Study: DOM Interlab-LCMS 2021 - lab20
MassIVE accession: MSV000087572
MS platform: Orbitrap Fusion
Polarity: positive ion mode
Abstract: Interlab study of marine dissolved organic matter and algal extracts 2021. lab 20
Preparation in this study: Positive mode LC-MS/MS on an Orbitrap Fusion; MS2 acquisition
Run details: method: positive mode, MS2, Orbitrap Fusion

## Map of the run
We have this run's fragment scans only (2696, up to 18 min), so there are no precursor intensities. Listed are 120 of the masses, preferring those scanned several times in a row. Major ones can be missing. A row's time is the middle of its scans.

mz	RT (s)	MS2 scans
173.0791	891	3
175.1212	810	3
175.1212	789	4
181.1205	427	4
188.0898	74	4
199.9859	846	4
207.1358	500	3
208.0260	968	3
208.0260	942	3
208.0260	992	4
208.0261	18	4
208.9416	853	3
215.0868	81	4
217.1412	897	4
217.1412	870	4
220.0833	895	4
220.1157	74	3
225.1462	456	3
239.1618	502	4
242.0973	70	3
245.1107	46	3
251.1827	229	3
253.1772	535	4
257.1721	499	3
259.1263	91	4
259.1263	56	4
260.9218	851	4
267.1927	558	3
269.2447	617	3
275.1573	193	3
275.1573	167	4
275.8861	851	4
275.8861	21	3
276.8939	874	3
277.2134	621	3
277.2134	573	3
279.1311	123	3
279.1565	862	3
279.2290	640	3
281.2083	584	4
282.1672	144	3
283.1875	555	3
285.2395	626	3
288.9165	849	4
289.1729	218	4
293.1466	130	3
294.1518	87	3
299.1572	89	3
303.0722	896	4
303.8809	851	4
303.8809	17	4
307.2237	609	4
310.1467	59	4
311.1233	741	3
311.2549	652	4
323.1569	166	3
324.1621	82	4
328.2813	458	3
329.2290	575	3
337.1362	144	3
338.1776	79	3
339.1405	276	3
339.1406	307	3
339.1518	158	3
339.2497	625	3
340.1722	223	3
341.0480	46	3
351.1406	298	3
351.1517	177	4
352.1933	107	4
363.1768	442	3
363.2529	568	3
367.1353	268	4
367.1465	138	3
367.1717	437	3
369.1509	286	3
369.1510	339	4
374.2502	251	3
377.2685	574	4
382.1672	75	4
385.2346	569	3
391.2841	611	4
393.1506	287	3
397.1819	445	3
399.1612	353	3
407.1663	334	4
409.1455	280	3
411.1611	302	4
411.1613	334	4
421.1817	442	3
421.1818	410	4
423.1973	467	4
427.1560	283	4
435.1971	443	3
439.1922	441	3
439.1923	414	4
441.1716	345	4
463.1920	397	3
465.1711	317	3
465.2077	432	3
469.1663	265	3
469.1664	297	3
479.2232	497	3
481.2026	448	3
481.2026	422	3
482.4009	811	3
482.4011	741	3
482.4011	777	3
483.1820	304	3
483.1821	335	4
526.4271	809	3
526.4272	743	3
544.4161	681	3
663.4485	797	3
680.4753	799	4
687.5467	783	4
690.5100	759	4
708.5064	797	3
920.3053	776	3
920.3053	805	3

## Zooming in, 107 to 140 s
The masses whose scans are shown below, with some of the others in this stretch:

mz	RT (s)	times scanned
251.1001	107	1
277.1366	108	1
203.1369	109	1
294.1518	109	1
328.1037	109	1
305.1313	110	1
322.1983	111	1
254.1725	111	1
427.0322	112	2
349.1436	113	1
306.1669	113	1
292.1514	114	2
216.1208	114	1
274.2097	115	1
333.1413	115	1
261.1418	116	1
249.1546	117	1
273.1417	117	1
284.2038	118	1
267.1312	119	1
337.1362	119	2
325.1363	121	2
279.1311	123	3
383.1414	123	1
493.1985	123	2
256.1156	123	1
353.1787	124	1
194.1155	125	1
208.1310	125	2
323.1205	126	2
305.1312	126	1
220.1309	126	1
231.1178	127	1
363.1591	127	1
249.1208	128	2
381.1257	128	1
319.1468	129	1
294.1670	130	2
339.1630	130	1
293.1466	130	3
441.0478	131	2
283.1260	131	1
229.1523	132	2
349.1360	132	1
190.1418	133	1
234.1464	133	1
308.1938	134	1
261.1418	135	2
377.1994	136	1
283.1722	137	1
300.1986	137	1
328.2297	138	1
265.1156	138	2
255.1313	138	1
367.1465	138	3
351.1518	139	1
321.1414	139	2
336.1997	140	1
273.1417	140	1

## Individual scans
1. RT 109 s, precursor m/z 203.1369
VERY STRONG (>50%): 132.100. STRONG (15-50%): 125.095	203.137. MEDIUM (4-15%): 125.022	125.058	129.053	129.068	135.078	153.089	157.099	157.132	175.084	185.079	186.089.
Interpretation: Ion C9H19N2O3+, likely [M+H]+ of C9H18N2O3; structure open. Estimated probability 0.76.
Peaks:
- m/z 125.058 C7H9O2+
- m/z 125.095 C8H13O+ (loss of CH6N2O2)
- m/z 129.053 C6H9O3+ (loss of C3H10N2)
- m/z 132.100 C6H14NO2+ (loss of C3H5NO)
- m/z 157.132 C8H17N2O+ (loss of CH2O2)
- m/z 203.137 C9H19N2O3+ (precursor)
Candidates for C9H18N2O3 [M+H]+, with the chance of each:
- Ala-Leu, CC(C)CC(NC(=O)C(C)N)C(=O)O: 0.10
- Ala-Ile, CCC(C)C(NC(=O)C(C)N)C(=O)O: 0.06
- none of these: 0.84

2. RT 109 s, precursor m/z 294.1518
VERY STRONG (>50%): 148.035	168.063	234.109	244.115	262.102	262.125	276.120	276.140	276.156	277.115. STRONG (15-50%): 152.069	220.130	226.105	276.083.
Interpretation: Best ion formula, uncertain: C12H24NO7+. Estimated probability 0.57.
Peaks:
- m/z 152.069 C8H10NO2+
- m/z 226.105 C11H16NO4+
- m/z 244.115 C11H18NO5+
- m/z 262.125 C11H20NO6+ (loss of CH4O)
- m/z 276.140 C12H22NO6+ (loss of H2O)
Candidates for C12H23NO7 [M+H]+, with the chance of each:
- COC1OC(CO)C(O)C(O)C1CC1NCC(O)C1O: 0.20
- COC1OC(C)C(NC(=O)CC(O)CO)C(O)C1OC: 0.07
- COC1OC(C)C(NC(=O)C(O)CCO)C(O)C1OC: 0.03
- none of these: 0.70

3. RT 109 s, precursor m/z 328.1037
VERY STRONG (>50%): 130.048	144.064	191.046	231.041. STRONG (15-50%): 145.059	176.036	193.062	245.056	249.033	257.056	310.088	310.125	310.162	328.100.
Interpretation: Small ions: 145.059 C5H9N2O3+, 144.064 C6H10NO3+, 130.048 C5H8NO3+.

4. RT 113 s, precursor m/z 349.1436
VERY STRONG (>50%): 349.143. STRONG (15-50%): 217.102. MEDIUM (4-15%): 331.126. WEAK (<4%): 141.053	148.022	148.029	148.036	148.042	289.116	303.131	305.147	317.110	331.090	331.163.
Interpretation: Mass differences fit C5H8O4 to 217.102. Small ions: 141.053 C7H9O3+.

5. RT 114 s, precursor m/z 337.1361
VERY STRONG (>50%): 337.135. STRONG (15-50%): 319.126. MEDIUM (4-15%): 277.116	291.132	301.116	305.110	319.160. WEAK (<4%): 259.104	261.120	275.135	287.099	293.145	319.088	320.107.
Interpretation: Best ion formula, uncertain: C16H21N2O6+. Estimated probability 0.81.
Peaks:
- m/z 259.104 C14H15N2O3+ (loss of C2H6O3)
- m/z 261.120 C14H17N2O3+ (loss of C2H4O3)
- m/z 275.135 C15H19N2O3+ (loss of CH2O3)
- m/z 277.116 C14H17N2O4+ (loss of C2H4O2)
- m/z 287.099 C15H15N2O4+
- m/z 293.145 C15H21N2O4+ (loss of CO2)
- m/z 305.110 C15H17N2O5+ (loss of CH4O)
- m/z 319.126 C16H19N2O5+ (loss of H2O)
- m/z 337.135 C16H21N2O6+ (precursor)

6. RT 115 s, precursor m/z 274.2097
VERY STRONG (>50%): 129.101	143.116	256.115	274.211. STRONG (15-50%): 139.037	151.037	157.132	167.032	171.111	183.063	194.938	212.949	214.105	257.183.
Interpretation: Best ion formula, uncertain: C13H28N3O3+. Estimated probability 0.57.
Peaks:
- m/z 129.101 C6H13N2O+ (loss of C7H15NO2)
- m/z 139.037 C7H7O3+
- m/z 143.116 C7H15N2O+ (loss of C6H13NO2)
- m/z 157.132 C8H17N2O+ (loss of C5H11NO2)
- m/z 171.111 C8H15N2O2+ (loss of C5H13NO)
- m/z 257.183 C13H25N2O3+ (loss of NH3)
- m/z 274.211 C13H28N3O3+ (precursor)

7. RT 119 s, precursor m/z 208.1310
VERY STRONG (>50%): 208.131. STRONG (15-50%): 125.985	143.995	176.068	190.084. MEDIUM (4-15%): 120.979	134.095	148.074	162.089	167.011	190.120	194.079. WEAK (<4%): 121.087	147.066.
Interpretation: Ion formula C12H18NO2+; adduct and structure open. This scan alone may not settle the call.

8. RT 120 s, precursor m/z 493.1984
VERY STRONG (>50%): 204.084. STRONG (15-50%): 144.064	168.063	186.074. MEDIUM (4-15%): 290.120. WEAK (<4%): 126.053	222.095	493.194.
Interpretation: Best ion formula, uncertain: C20H33N2O12+. Estimated probability 0.80.
Peaks:
- m/z 144.064 C6H10NO3+
- m/z 168.063 C8H10NO3+
- m/z 186.074 C8H12NO4+
- m/z 204.084 C8H14NO5+
- m/z 290.120 C12H20NO7+
- m/z 493.194 C20H33N2O12+ (precursor)

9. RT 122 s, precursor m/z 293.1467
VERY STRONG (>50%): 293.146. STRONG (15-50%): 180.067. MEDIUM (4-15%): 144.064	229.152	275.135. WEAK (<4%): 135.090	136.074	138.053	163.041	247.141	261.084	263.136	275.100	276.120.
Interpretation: Best ion formula, uncertain: C15H21N2O4+. Estimated probability 0.84.
Peaks:
- m/z 135.090 C8H11N2+ (loss of C7H10O4)
- m/z 136.074 C8H10NO+ (loss of C7H11NO3)
- m/z 138.053 C7H8NO2+ (loss of C8H13NO2)
- m/z 144.064 C6H10NO3+ (loss of C9H11NO)
- m/z 180.067 C12H8N2+•
- m/z 247.141 C14H19N2O2+ (loss of CH2O2)
- m/z 263.136 C14H19N2O3+ (loss of CH2O)
- m/z 275.135 C15H19N2O3+ (loss of H2O)
- m/z 276.120 C15H18NO4+ (loss of NH3)
- m/z 293.146 C15H21N2O4+ (precursor)

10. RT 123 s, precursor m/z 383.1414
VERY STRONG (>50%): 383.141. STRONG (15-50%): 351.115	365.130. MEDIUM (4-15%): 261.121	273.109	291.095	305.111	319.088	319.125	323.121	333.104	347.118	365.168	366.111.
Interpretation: Ion C17H23N2O8+, likely [M+H]+ of C17H22N2O8; structure open. Estimated probability 0.89.
Peaks:
- m/z 261.121 C14H17N2O3+ (loss of C3H6O5)
- m/z 273.109 C16H17O4+ (loss of CH6N2O4)
- m/z 291.095 C14H15N2O5+ (loss of C3H8O3)
- m/z 319.088 C15H15N2O6+
- m/z 319.125 C16H19N2O5+ (loss of CH2O2 + H2O)
- m/z 323.121 C15H19N2O6+ (loss of C2H4O2)
- m/z 333.104 C16H17N2O6+
- m/z 351.115 C16H19N2O7+ (loss of CH4O)
- m/z 365.130 C17H21N2O7+ (loss of H2O)
- m/z 383.141 C17H23N2O8+ (precursor)

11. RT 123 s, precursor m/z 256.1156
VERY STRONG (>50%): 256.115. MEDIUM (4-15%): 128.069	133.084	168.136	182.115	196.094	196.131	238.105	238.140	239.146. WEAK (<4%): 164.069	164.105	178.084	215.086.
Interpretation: Best ion formula, uncertain: C12H18NO5+. Estimated probability 0.84.
Peaks:
- m/z 128.069 C6H10NO2+ (loss of C6H8O3)
- m/z 133.084 C6H13O3+ (loss of C6H5NO2)
- m/z 164.069 C9H10NO2+ (loss of C3H8O3)
- m/z 164.105 C10H14NO+ (loss of C2H4O4)
- m/z 168.136 C10H18NO+ (loss of C2O4)
- m/z 178.084 C10H12NO2+ (loss of C2H6O3)
- m/z 182.115 C10H16NO2+ (loss of C2H2O3)
- m/z 196.094 C10H14NO3+ (loss of C2H4O2)
- m/z 238.105 C12H16NO4+ (loss of H2O)
- m/z 256.115 C12H18NO5+ (precursor)

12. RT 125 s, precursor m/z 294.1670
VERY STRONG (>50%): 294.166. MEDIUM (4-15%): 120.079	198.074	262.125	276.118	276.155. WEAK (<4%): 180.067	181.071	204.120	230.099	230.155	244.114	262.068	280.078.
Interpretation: Ion formula C16H24NO4+; adduct and structure open.

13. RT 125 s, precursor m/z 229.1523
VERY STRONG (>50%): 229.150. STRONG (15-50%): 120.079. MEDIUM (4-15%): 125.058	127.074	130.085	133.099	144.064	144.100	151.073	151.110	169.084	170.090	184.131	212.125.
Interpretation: Best ion formula, uncertain: C11H21N2O3+. Estimated probability 0.80.
Peaks:
- m/z 120.079 C8H10N+
- m/z 125.058 C7H9O2+ (loss of C4H12N2O)
- m/z 127.074 C7H11O2+ (loss of C4H10N2O)
- m/z 130.085 C6H12NO2+ (loss of C5H9NO)
- m/z 133.099 C10H13+
- m/z 144.064 C6H10NO3+ (loss of C5H11N)
- m/z 144.100 C7H14NO2+ (loss of C4H7NO)
- m/z 151.073 C9H11O2+
- m/z 151.110 C10H15O+ (loss of CH6N2O2)
- m/z 169.084 C9H13O3+ (loss of C2H8N2)
- m/z 184.131 C10H18NO2+ (loss of CH3NO)
- m/z 212.125 C11H18NO3+ (loss of NH3)
- m/z 229.150 C11H21N2O3+ (precursor)

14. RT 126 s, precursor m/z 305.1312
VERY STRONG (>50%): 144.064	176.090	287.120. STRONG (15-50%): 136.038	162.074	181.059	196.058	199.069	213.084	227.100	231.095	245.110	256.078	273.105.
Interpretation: Ion C12H21N2O7+, likely [M+H]+ of C12H20N2O7; structure open. Estimated probability 0.96.
Peaks:
- m/z 136.038 C7H6NO2+
- m/z 144.064 C6H10NO3+ (loss of C6H11NO4)
- m/z 162.074 C6H12NO4+ (loss of C6H9NO3)
- m/z 176.090 C7H14NO4+ (loss of C5H7NO3)
- m/z 196.058 C9H10NO4+
- m/z 199.069 C8H11N2O4+ (loss of C4H10O3)
- m/z 213.084 C9H13N2O4+ (loss of C3H8O3)
- m/z 227.100 C10H15N2O4+ (loss of C2H6O3)
- m/z 231.095 C9H15N2O5+ (loss of C3H6O2)
- m/z 245.110 C10H17N2O5+ (loss of C2H4O2)
- m/z 256.078 C11H14NO6+
- m/z 273.105 C11H17N2O6+ (loss of CH4O)
- m/z 287.120 C12H19N2O6+ (loss of H2O)

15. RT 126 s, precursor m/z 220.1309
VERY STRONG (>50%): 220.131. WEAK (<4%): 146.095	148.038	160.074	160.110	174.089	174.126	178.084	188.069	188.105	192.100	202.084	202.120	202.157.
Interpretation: Ion formula C13H18NO2+; adduct and structure open. Estimated probability 1.00.
Peaks:
- m/z 146.095 C10H12N+ (loss of C3H6O2)
- m/z 148.038 C8H6NO2+ (loss of C5H12)
- m/z 160.074 C10H10NO+ (loss of C3H8O)
- m/z 160.110 C11H14N+ (loss of C2H4O2)
- m/z 174.089 C11H12NO+ (loss of C2H6O)
- m/z 174.126 C12H16N+ (loss of CH2O2)
- m/z 178.084 C10H12NO2+ (loss of C3H6)
- m/z 188.105 C12H14NO+ (loss of CH4O)
- m/z 192.100 C11H14NO2+ (loss of C2H4)
- m/z 202.120 C13H16NO+ (loss of H2O)
- m/z 220.131 C13H18NO2+ (precursor)

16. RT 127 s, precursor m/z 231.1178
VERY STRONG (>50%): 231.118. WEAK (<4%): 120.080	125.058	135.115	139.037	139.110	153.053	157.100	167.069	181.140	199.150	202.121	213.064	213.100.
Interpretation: Small ions: 157.100 C12H13+.

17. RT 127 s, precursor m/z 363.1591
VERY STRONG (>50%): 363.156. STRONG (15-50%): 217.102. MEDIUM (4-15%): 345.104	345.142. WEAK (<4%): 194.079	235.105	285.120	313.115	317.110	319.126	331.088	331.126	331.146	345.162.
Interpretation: Mass differences fit C6H10O4 to 217.102.

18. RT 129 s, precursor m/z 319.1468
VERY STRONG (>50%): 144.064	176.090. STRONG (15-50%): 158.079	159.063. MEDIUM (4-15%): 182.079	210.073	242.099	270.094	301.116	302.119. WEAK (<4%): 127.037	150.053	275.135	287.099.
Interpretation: Ion C13H23N2O7+, likely [M+H]+ of C13H22N2O7; structure open. Estimated probability 0.86.
Peaks:
- m/z 144.064 C6H10NO3+ (loss of C7H13NO4)
- m/z 158.079 C7H12NO3+ (loss of C6H11NO4)
- m/z 159.063 C7H11O4+ (loss of C6H12N2O3)
- m/z 176.090 C7H14NO4+ (loss of C6H9NO3)
- m/z 182.079 C9H12NO3+ (loss of C4H11NO4)
- m/z 210.073 C10H12NO4+
- m/z 242.099 C11H16NO5+ (loss of C2H7NO2)
- m/z 270.094 C12H16NO6+
- m/z 302.119 C13H20NO7+ (loss of NH3)
Candidates for C13H22N2O7 [M+H]+, with the chance of each:
- COC(=O)CCC(NC(=O)CCC(N)C(=O)OC)C(=O)OC: 0.47
- none of these: 0.53

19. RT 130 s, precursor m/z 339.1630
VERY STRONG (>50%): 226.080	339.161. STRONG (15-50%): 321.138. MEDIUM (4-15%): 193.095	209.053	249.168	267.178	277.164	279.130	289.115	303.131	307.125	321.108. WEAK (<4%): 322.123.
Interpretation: Best ion formula, uncertain: C15H23N4O5+. This spectrum alone may not be enough to confirm it. Estimated probability 0.70.
Peaks:
- m/z 193.095 C10H13N2O2+ (loss of C5H10N2O3)
- m/z 209.053 C9H9N2O4+ (loss of C6H14N2O)
- m/z 226.080 C9H12N3O4+ (loss of C6H11NO)
- m/z 249.168 C13H21N4O+ (loss of C2H2O4)
- m/z 267.178 C13H23N4O2+ (loss of C2O3)
- m/z 279.130 C14H19N2O4+ (loss of CH4N2O)
- m/z 339.161 C15H23N4O5+ (precursor)
Candidates for C15H22N4O5 [M+H]+, with the chance of each:
- CC(C)CC(NC(=O)C1OC1C(=O)O)C(=O)NCCc1cnc[nH]1 (in silico): 0.13
- none of these: 0.87

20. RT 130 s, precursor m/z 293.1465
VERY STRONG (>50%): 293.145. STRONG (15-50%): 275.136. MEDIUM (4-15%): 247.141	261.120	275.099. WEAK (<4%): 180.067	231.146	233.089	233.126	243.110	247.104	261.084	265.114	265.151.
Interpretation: Ion formula C15H21N2O4+; adduct and structure open. Estimated probability 0.97.
Peaks:
- m/z 180.067 C12H8N2+•
- m/z 231.146 C14H19N2O+ (loss of CH2O3)
- m/z 233.089 C12H13N2O3+ (loss of C3H8O)
- m/z 233.126 C13H17N2O2+ (loss of C2H4O2)
- m/z 243.110 C14H15N2O2+
- m/z 247.104 C13H15N2O3+ (loss of C2H6O)
- m/z 247.141 C14H19N2O2+ (loss of CH2O2)
- m/z 261.120 C14H17N2O3+ (loss of CH4O)
- m/z 265.114 C13H17N2O4+ (loss of C2H4)
- m/z 265.151 C14H21N2O3+ (loss of CO)
- m/z 275.136 C15H19N2O3+ (loss of H2O)
- m/z 293.145 C15H21N2O4+ (precursor)

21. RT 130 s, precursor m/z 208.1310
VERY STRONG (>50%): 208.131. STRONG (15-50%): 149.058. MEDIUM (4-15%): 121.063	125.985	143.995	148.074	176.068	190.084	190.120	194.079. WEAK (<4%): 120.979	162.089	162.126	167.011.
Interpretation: Ion formula C12H18NO2+; adduct and structure open. Estimated probability 0.97.
Peaks:
- m/z 121.063 C8H9O+ (loss of C4H9NO)
- m/z 148.074 C9H10NO+ (loss of C3H8O)
- m/z 149.058 C9H9O2+ (loss of C3H9N)
- m/z 162.089 C10H12NO+ (loss of C2H6O)
- m/z 162.126 C11H16N+ (loss of CH2O2)
- m/z 190.120 C12H16NO+ (loss of H2O)
- m/z 208.131 C12H18NO2+ (precursor)

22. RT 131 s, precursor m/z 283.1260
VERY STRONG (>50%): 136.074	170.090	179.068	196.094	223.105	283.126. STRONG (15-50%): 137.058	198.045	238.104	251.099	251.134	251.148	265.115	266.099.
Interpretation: Ion formula C13H19N2O5+; adduct and structure open. Estimated probability 1.00. Class: Carboxylic acids and derivatives.
Peaks:
- m/z 136.074 C8H10NO+ (loss of C5H9NO4)
- m/z 137.058 C8H9O2+ (loss of C5H10N2O3)
- m/z 179.068 C10H11O3+ (loss of C3H8N2O2)
- m/z 196.094 C10H14NO3+ (loss of C3H5NO2)
- m/z 223.105 C11H15N2O3+ (loss of C2H4O2)
- m/z 238.104 C12H16NO4+ (loss of CH3NO)
- m/z 251.099 C12H15N2O4+ (loss of CH4O)
- m/z 265.115 C13H17N2O4+ (loss of H2O)
- m/z 266.099 C13H16NO5+ (loss of NH3)
- m/z 283.126 C13H19N2O5+ (precursor)

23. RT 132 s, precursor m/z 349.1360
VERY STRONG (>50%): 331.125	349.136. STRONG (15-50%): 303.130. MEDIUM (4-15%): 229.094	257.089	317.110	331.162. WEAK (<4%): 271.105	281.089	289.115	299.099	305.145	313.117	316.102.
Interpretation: Ion C17H21N2O6+, likely [M+H]+ of C17H20N2O6; structure open. Estimated probability 0.93.
Peaks:
- m/z 229.094 C13H13N2O2+ (loss of C4H8O4)
- m/z 257.089 C14H13N2O3+ (loss of C3H8O3)
- m/z 303.130 C16H19N2O4+ (loss of CH2O2)
- m/z 317.110 C16H17N2O5+ (loss of CH4O)
- m/z 331.125 C17H19N2O5+ (loss of H2O)
- m/z 349.136 C17H21N2O6+ (precursor)

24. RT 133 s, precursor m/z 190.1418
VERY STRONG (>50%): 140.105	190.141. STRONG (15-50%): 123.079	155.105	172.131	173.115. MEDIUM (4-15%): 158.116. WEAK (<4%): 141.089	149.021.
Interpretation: Ion formula C9H20NO3+; adduct and structure open. Estimated probability 0.99.
Peaks:
- m/z 123.079 C8H11O+
- m/z 140.105 C8H14NO+
- m/z 155.105 C9H15O2+ (loss of H2O + NH3)
- m/z 158.116 C8H16NO2+ (loss of CH4O)
- m/z 172.131 C9H18NO2+ (loss of H2O)
- m/z 173.115 C9H17O3+ (loss of NH3)
- m/z 190.141 C9H20NO3+ (precursor)

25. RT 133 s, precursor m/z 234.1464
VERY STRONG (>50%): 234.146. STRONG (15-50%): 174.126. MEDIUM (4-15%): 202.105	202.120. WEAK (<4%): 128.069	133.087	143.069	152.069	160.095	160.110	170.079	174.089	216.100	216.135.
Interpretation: Ion formula C14H20NO2+; adduct and structure open. Estimated probability 0.99.
Peaks:
- m/z 128.069 C6H10NO2+ (loss of C8H10)
- m/z 152.069 C8H10NO2+ (loss of C6H10)
- m/z 160.110 C11H14N+ (loss of C3H6O2)
- m/z 174.089 C11H12NO+ (loss of C3H8O)
- m/z 174.126 C12H16N+ (loss of C2H4O2)
- m/z 202.120 C13H16NO+ (loss of CH4O)
- m/z 216.135 C14H18NO+ (loss of H2O)
- m/z 234.146 C14H20NO2+ (precursor)

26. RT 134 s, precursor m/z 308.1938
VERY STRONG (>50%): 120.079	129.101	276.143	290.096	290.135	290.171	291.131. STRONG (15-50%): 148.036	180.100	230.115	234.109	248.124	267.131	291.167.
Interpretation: Best ion formula, uncertain: C16H26N3O3+.

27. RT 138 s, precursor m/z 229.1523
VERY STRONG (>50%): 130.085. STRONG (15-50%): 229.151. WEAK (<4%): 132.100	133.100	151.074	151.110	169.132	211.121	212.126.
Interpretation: Ion C11H21N2O3+, likely [M+H]+ of C11H20N2O3; structure open. Estimated probability 0.83.
Peaks:
- m/z 130.085 C6H12NO2+ (loss of C5H9NO)
- m/z 229.151 C11H21N2O3+ (precursor)

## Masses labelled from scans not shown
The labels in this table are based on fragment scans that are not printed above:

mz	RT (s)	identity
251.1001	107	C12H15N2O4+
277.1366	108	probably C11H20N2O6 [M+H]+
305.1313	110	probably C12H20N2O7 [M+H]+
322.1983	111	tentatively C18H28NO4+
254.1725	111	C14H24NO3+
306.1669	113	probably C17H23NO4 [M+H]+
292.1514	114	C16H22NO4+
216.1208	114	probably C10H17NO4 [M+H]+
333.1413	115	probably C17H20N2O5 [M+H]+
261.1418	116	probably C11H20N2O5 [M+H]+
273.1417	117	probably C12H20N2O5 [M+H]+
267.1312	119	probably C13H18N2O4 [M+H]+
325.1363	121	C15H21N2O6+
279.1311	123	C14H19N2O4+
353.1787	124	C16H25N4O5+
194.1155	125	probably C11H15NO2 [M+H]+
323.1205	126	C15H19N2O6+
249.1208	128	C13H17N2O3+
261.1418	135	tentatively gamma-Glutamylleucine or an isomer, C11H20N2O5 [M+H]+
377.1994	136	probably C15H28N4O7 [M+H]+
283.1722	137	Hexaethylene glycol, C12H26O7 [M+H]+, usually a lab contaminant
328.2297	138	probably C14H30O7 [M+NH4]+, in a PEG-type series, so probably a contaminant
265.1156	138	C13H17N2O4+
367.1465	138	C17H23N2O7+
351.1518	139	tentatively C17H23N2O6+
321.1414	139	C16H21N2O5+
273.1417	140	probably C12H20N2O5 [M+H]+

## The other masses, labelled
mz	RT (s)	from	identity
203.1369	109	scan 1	probably C9H18N2O3 [M+H]+
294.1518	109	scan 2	tentatively C12H24NO7+
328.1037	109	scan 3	unknown
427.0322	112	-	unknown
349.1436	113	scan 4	unknown
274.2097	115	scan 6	tentatively C13H28N3O3+
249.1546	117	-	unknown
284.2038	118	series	likely a PEG-type polymer or detergent, one of a series with steps of C2H4O
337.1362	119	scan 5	tentatively C16H21N2O6+
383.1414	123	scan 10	probably C17H22N2O8 [M+H]+
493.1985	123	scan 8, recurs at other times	tentatively C20H33N2O12+ (perhaps background, or a peak's tail)
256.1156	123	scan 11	tentatively C12H18NO5+
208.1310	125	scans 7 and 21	probably C12H18NO2+
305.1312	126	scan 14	probably C12H20N2O7 [M+H]+
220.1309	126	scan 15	C13H18NO2+
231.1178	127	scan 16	unknown
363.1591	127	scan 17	unknown
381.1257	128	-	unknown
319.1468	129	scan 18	probably C13H22N2O7 [M+H]+
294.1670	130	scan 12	probably C16H24NO4+
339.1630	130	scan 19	tentatively C15H23N4O5+
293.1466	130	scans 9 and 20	tentatively C15H21N2O4+
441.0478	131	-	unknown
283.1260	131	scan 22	C13H19N2O5+
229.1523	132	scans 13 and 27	probably C11H20N2O3 [M+H]+
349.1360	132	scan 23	probably C17H20N2O6 [M+H]+
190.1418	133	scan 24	C9H20NO3+
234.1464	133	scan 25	C14H20NO2+
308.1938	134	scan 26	tentatively C16H26N3O3+
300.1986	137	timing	probably [M+NH4]+ of the molecule that gives 283.1722 (Hexaethylene glycol), usually a lab contaminant
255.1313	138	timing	probably [M+H-H2O]+ of the molecule that gives 273.1417 (C12H20N2O5)
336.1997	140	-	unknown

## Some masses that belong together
- At 137 s, 2 masses probably come from one molecule, Hexaethylene glycol (C12H26O7), usually a lab contaminant: 283.1722 [M+H]+ and 300.1986 [M+NH4]+.
- At 140 s, 2 masses probably come from one molecule, C12H20N2O5: 273.1417 [M+H]+ and 255.1313 [M+H-H2O]+.